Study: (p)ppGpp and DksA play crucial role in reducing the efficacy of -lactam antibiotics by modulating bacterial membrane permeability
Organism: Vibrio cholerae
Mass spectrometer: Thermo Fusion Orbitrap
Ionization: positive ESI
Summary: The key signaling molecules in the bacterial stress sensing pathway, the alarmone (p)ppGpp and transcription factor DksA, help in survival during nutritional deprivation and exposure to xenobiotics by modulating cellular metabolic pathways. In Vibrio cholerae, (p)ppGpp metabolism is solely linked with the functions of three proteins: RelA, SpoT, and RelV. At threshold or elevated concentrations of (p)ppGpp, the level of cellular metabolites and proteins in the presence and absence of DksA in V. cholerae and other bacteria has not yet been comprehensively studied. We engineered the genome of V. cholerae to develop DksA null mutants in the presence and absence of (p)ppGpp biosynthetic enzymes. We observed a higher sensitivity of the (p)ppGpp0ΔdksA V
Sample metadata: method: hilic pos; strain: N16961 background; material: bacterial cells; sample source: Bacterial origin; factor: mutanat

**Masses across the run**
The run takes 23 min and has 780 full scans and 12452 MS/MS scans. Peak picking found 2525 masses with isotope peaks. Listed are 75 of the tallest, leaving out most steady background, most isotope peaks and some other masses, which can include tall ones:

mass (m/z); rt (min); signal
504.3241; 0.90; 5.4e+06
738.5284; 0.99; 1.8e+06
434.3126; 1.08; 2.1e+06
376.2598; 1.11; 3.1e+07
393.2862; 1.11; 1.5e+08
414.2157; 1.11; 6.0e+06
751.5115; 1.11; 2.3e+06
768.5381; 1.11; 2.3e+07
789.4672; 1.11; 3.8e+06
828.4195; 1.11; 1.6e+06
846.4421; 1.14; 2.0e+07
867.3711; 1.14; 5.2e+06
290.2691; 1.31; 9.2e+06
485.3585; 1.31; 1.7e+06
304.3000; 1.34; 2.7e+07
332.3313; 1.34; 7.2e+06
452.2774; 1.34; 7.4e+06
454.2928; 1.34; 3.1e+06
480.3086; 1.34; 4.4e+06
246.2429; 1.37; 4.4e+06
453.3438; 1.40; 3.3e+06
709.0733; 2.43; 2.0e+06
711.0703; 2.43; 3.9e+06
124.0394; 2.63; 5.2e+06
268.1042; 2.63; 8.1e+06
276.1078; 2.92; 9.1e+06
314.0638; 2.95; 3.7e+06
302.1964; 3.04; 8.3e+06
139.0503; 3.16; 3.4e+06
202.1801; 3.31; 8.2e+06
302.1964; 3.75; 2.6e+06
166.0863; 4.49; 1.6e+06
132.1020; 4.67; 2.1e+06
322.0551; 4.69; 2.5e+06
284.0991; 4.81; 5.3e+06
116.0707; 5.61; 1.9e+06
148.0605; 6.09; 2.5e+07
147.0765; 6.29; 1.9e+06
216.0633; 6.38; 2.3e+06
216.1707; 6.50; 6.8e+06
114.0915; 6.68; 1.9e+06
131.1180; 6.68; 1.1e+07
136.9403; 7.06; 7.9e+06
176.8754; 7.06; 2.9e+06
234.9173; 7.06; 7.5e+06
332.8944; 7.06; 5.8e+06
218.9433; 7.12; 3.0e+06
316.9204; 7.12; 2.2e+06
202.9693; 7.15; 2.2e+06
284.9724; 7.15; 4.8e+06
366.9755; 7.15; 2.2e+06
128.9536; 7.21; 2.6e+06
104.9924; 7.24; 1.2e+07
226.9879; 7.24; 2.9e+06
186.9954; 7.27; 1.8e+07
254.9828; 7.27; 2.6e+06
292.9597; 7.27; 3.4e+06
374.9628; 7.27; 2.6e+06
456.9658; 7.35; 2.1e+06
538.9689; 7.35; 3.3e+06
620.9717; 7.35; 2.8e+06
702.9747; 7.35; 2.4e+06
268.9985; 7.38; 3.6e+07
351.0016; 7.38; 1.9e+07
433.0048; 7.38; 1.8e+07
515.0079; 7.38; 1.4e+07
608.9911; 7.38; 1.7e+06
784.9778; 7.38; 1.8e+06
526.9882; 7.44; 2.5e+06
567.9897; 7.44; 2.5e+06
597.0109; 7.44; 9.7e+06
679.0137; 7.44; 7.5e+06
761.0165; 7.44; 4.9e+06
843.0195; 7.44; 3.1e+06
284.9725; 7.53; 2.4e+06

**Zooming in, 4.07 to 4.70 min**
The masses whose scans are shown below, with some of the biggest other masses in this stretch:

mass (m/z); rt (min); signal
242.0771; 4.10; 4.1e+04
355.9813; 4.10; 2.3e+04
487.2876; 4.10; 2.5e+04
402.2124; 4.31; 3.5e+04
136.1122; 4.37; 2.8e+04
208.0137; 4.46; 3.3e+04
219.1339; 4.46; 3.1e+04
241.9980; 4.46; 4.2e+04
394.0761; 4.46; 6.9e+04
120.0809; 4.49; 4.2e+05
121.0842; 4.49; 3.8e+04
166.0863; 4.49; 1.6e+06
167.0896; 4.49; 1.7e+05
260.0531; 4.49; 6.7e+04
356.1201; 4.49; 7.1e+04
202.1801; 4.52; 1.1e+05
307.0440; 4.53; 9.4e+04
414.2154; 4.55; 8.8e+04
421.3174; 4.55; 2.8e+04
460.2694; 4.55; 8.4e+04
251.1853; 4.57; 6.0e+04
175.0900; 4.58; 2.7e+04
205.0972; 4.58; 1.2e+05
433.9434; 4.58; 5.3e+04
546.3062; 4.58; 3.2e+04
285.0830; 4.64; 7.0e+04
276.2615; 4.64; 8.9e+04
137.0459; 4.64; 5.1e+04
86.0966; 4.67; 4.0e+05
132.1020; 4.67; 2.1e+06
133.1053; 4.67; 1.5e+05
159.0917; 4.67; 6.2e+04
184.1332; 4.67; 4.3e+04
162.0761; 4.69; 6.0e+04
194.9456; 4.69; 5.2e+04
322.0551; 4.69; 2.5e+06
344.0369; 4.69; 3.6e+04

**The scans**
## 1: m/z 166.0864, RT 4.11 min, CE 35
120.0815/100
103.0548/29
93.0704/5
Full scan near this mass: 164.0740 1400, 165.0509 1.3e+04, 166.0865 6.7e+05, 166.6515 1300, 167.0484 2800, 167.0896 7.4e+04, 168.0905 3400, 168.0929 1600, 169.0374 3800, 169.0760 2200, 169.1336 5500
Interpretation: Putatively Phenylalanine (C9H11NO2, [M+H]+): NC(Cc1ccccc1)C(=O)O. Belongs to Organic acids and derivatives > Carboxylic acids and derivatives.
Annotated peaks:
  120.0815: C8H10N+ phenylalanine immonium
  103.0548: C8H7+ (loss of CH5NO2)
  93.0704: C7H9+ (piece *Cc1ccccc1)

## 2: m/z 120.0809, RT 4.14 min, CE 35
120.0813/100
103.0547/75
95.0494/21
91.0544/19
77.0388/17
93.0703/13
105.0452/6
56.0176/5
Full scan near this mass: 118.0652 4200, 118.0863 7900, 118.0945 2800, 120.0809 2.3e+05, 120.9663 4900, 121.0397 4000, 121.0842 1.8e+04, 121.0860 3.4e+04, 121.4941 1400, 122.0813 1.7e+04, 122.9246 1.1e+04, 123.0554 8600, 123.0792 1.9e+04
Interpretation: Appears at about the same time as scan 1, which has this ion among its fragments, so it may be a piece formed before the scan. Going by this scan only: Ion formula C8H10N+; adduct and structure open. Possibly formed in the source. (p = 1.00).
Annotated peaks:
  120.0813: precursor
  103.0547: C8H7+ (loss of NH3)
  93.0703: C7H9+ (loss of HCN)
  91.0544: C7H7+ (loss of CH3N)
  77.0388: C6H5+ (loss of C2H5N)

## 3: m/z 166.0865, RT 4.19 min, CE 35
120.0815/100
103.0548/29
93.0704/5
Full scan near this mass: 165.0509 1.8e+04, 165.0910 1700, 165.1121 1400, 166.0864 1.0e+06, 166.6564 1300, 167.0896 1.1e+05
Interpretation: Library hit: Phenylalanine; C9H11NO2; [M+H]+; NC(Cc1ccccc1)C(=O)O. (Organic acids and derivatives > Carboxylic acids and derivatives).
Annotated peaks:
  120.0815: C8H10N+ phenylalanine immonium
  103.0548: C8H7+ (loss of CH5NO2)
  93.0704: C7H9+ (piece *Cc1ccccc1)

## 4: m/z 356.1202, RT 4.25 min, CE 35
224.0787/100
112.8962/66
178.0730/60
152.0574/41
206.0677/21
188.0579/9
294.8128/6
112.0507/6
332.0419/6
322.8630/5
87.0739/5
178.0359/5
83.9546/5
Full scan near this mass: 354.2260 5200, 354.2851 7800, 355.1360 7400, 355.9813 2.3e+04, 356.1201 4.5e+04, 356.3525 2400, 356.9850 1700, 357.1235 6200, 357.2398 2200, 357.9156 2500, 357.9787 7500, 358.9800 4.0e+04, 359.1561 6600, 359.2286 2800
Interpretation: Likely formula C13H17N5O7 ([M+H]+, ion C13H18N5O7+). (p = 0.97). Likely class: Purine nucleosides.
Possible structures for C13H17N5O7 [M+H]+ (probability):
  24% CC(Nc1nc(O)c2ncn(C3OC(CO)C(O)C3O)c2n1)C(=O)O
  4% O=C(O)CCNc1nc2c(ncn2C2OC(CO)C(O)C2O)c(=O)[nH]1
  4% CC(=O)C(O)Nc1nc2c(ncn2C2OC(CO)C(O)C2O)c(=O)[nH]1 (in silico)
  68% not listed
Annotated peaks:
  224.0787: C8H10N5O3+
  188.0579: C8H6N5O+
  178.0730: C7H8N5O+
  152.0574: C5H6N5O+
  112.0507: C4H6N3O+

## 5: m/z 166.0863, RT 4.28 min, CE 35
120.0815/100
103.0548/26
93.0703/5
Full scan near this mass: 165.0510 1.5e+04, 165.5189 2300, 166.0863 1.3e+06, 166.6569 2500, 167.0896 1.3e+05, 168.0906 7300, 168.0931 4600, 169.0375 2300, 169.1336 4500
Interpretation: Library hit: Phenylalanine; C9H11NO2; [M+H]+; C(N)(Cc1ccccc1)C(=O)O. Compound class: Organic acids and derivatives > Carboxylic acids and derivatives.
Annotated peaks:
  120.0815: C8H10N+ (loss of CH2O2)
  103.0548: C8H7+ (loss of CH5NO2)
  93.0703: C7H9+ (loss of C2H3NO2)

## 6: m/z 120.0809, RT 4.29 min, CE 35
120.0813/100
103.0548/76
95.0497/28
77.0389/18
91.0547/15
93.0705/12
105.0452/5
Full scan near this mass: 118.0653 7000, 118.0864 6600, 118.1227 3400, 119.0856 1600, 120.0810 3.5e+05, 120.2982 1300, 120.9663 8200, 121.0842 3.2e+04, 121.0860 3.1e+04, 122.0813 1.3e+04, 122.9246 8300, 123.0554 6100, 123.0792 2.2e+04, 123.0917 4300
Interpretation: Appears at about the same time as scan 1, whose fragments include this mass, so it may be a piece broken off in the ion source. From this scan alone: Ion formula C8H10N+; adduct and structure open. Possibly formed in the source. (p = 1.00).
Annotated peaks:
  120.0813: precursor
  103.0548: C8H7+ (loss of NH3)
  93.0705: C7H9+ (loss of HCN)
  91.0547: C7H7+ (loss of CH3N)
  77.0389: C6H5+ (loss of C2H5N)

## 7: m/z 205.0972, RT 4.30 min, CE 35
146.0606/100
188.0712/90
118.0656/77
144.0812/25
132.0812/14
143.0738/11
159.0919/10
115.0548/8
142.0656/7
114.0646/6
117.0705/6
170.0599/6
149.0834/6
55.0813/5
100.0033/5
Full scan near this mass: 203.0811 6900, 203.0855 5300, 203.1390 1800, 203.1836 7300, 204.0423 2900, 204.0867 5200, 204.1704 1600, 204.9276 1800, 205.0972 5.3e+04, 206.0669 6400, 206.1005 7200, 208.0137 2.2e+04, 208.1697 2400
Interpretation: [M+H]+, C11H12N2O2, NC(Cc1c[nH]c2ccccc12)C(=O)O, Tryptophan [level 2]. (Indoles and derivatives).
Annotated peaks:
  188.0712: C11H10NO2+ (loss of NH3)
  170.0599: C11H8NO+ (loss of H2O + NH3)
  159.0919: C10H11N2+ tryptophan immonium
  146.0606: C9H8NO+ (loss of C2H5NO)
  144.0812: C10H10N+ (loss of CH3NO2)
  143.0738: C10H9N+•
  142.0656: C10H8N+ (loss of CH5NO2)
  132.0812: C9H10N+ (piece *Cc1c[nH]c2ccccc12)
  118.0656: C8H8N+ (piece *c1c[nH]c2ccccc12)
  117.0705: C9H9+ (loss of C2H4N2O2)
  115.0548: C9H7+ (loss of C2H6N2O2)

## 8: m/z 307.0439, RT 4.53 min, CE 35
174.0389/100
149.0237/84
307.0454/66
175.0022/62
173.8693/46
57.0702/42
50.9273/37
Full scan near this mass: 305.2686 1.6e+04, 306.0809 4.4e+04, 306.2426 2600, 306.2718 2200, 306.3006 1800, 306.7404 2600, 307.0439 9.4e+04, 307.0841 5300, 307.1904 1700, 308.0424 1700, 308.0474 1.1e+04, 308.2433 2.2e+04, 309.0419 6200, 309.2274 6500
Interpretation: Ion formula C10H12KN4O5+; adduct and structure open. This ion alone may not settle the call. (p = 0.93).
Annotated peaks:
  307.0454: precursor
  175.0022: C5H4KN4O+
  174.0389: C4H6N4O4+•
  57.0702: C4H9+

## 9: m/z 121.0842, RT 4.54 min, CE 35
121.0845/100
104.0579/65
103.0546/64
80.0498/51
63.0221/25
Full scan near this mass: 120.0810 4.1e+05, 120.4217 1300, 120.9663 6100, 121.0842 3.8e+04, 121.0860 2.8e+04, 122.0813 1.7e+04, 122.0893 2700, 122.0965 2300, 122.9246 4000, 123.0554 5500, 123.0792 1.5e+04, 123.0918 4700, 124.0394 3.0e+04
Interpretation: Ion formula C8H10N+; adduct and structure open. The selected precursor is its M+1 isotope peak. (p = 0.98)

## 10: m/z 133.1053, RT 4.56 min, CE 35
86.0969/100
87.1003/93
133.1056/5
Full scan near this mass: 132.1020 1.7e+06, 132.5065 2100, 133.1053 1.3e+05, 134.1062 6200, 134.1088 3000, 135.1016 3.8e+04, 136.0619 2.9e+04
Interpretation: Likely formula C6H13NO2 ([M+H]+, ion C6H14NO2+). (p = 0.92) Likely class: Carboxylic acids and derivatives. The selected precursor is its M+1 isotope peak.

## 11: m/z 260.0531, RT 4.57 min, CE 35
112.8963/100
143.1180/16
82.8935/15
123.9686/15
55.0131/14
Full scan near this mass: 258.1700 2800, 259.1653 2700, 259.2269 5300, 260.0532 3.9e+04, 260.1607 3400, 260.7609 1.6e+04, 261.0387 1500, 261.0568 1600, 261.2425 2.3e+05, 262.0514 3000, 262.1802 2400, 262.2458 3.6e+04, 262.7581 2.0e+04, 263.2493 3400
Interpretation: Best ion formula, uncertain: C6H15NO8P+. Much of the strong signal is not assigned to this ion.

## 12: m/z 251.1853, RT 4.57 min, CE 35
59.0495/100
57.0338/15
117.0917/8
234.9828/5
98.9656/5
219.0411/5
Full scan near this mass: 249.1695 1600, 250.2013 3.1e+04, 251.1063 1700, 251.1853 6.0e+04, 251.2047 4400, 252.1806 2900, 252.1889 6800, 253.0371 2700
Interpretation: [M+H]+ of C12H26O5; a weak lead is Tetrapropylene glycol, CC(O)COC(C)COC(C)COC(C)CO or something close to it. (p = 0.51). Likely class: Organooxygen compounds.
Possible structures for C12H26O5 [M+H]+ (probability):
  38% Tetrapropylene glycol, CC(O)COC(C)COC(C)COC(C)CO
  7% CC(O)COCC(C)OC(C)COCC(C)O
  6% 1-[2-[2-(2-hydroxypropoxy)propoxy]propoxy]propan-2-ol, CC(O)COCC(C)OCC(C)OCC(C)O
  4% 3-[3-[3-(3-hydroxypropoxy)propoxy]propoxy]propan-1-ol, OCCCOCCCOCCCOCCCO
  45% not listed
Annotated peaks:
  117.0917: C6H13O2+
  59.0495: C3H7O+
  57.0338: C3H5O+

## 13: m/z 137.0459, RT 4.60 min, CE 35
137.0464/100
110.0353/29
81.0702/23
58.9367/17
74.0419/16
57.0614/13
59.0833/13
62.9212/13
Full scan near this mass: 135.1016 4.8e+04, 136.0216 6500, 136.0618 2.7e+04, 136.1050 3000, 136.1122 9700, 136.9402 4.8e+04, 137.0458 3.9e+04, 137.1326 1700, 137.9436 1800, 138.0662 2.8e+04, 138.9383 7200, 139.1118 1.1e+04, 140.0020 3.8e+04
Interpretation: Likely formula C5H4N4O ([M+H]+, ion C5H5N4O+). The spectrum may be mixed.

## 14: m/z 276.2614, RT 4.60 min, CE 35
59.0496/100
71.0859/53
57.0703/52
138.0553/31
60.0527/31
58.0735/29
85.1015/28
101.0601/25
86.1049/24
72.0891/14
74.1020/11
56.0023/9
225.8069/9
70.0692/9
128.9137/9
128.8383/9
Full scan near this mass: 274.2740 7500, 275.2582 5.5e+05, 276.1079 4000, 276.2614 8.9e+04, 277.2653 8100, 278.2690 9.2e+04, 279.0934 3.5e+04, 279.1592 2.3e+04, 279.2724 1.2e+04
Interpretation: Likely formula C16H34O3 ([M+H]+, ion C16H35O3+). The selected precursor is its M+1 isotope peak. (p = 0.92)

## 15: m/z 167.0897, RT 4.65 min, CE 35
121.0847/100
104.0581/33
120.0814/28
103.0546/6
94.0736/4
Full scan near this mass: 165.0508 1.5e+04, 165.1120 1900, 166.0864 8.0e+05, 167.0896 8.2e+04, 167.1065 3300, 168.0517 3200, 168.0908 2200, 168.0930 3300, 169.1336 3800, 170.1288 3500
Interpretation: Ion formula C9H12NO2+; adduct and structure open. The selected precursor is its M+1 isotope peak.

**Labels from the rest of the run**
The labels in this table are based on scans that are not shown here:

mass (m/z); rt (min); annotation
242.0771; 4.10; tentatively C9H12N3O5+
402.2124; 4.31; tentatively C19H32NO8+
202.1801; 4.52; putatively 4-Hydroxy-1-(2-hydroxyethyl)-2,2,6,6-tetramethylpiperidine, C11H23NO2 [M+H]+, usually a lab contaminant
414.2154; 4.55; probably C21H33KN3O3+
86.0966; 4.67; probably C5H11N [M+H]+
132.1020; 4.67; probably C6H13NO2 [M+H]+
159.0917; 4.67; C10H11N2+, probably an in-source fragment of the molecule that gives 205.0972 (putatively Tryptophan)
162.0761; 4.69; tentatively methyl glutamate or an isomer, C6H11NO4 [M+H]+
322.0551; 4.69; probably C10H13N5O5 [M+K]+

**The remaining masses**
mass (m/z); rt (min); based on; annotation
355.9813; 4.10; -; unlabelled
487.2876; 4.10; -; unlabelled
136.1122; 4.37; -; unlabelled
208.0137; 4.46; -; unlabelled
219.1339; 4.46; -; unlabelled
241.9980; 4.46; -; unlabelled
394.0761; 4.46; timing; probably [M+K]+ of the molecule that gives 356.1201 (C13H17N5O7)
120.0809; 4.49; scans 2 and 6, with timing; C8H10N+, probably an in-source fragment of the molecule that gives 166.0863 (putatively Phenylalanine)
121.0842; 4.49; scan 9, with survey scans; probably an isotope peak of 120.0809
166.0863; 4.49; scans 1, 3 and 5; putatively Phenylalanine, C9H11NO2 [M+H]+
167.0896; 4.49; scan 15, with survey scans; probably an isotope peak of 166.0863
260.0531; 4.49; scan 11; tentatively C6H15NO8P+ (the spectrum may be mixed)
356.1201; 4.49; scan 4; probably C13H17N5O7 [M+H]+
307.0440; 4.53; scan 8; probably C10H12KN4O5+
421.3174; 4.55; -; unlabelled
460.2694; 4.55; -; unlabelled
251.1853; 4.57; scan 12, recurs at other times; tentatively Tetrapropylene glycol or an isomer, C12H26O5 [M+H]+, usually a lab contaminant (perhaps background, or a peak's tail)
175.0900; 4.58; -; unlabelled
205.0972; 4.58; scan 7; putatively Tryptophan, C11H12N2O2 [M+H]+
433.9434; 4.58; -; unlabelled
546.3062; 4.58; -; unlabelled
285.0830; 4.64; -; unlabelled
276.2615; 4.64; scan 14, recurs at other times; perhaps an isotope peak of C16H35O3+ (perhaps background, or a peak's tail)
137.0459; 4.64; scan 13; probably C5H4N4O [M+H]+ (the spectrum may be mixed)
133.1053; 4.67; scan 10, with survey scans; probably an isotope peak of 132.1020
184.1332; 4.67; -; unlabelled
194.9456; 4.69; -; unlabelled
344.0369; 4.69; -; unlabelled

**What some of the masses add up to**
- At 4.49 min, 2 masses probably come from one molecule, putatively Phenylalanine (C9H11NO2): 166.0863 [M+H]+ and 120.0809 fragment.
- At 4.49 min, 2 masses probably come from one molecule, C13H17N5O7: 356.1201 [M+H]+ and 394.0761 [M+K]+.
- At 4.58 min, 2 masses probably come from one molecule, putatively Tryptophan (C11H12N2O2): 205.0972 [M+H]+ and 159.0917 fragment.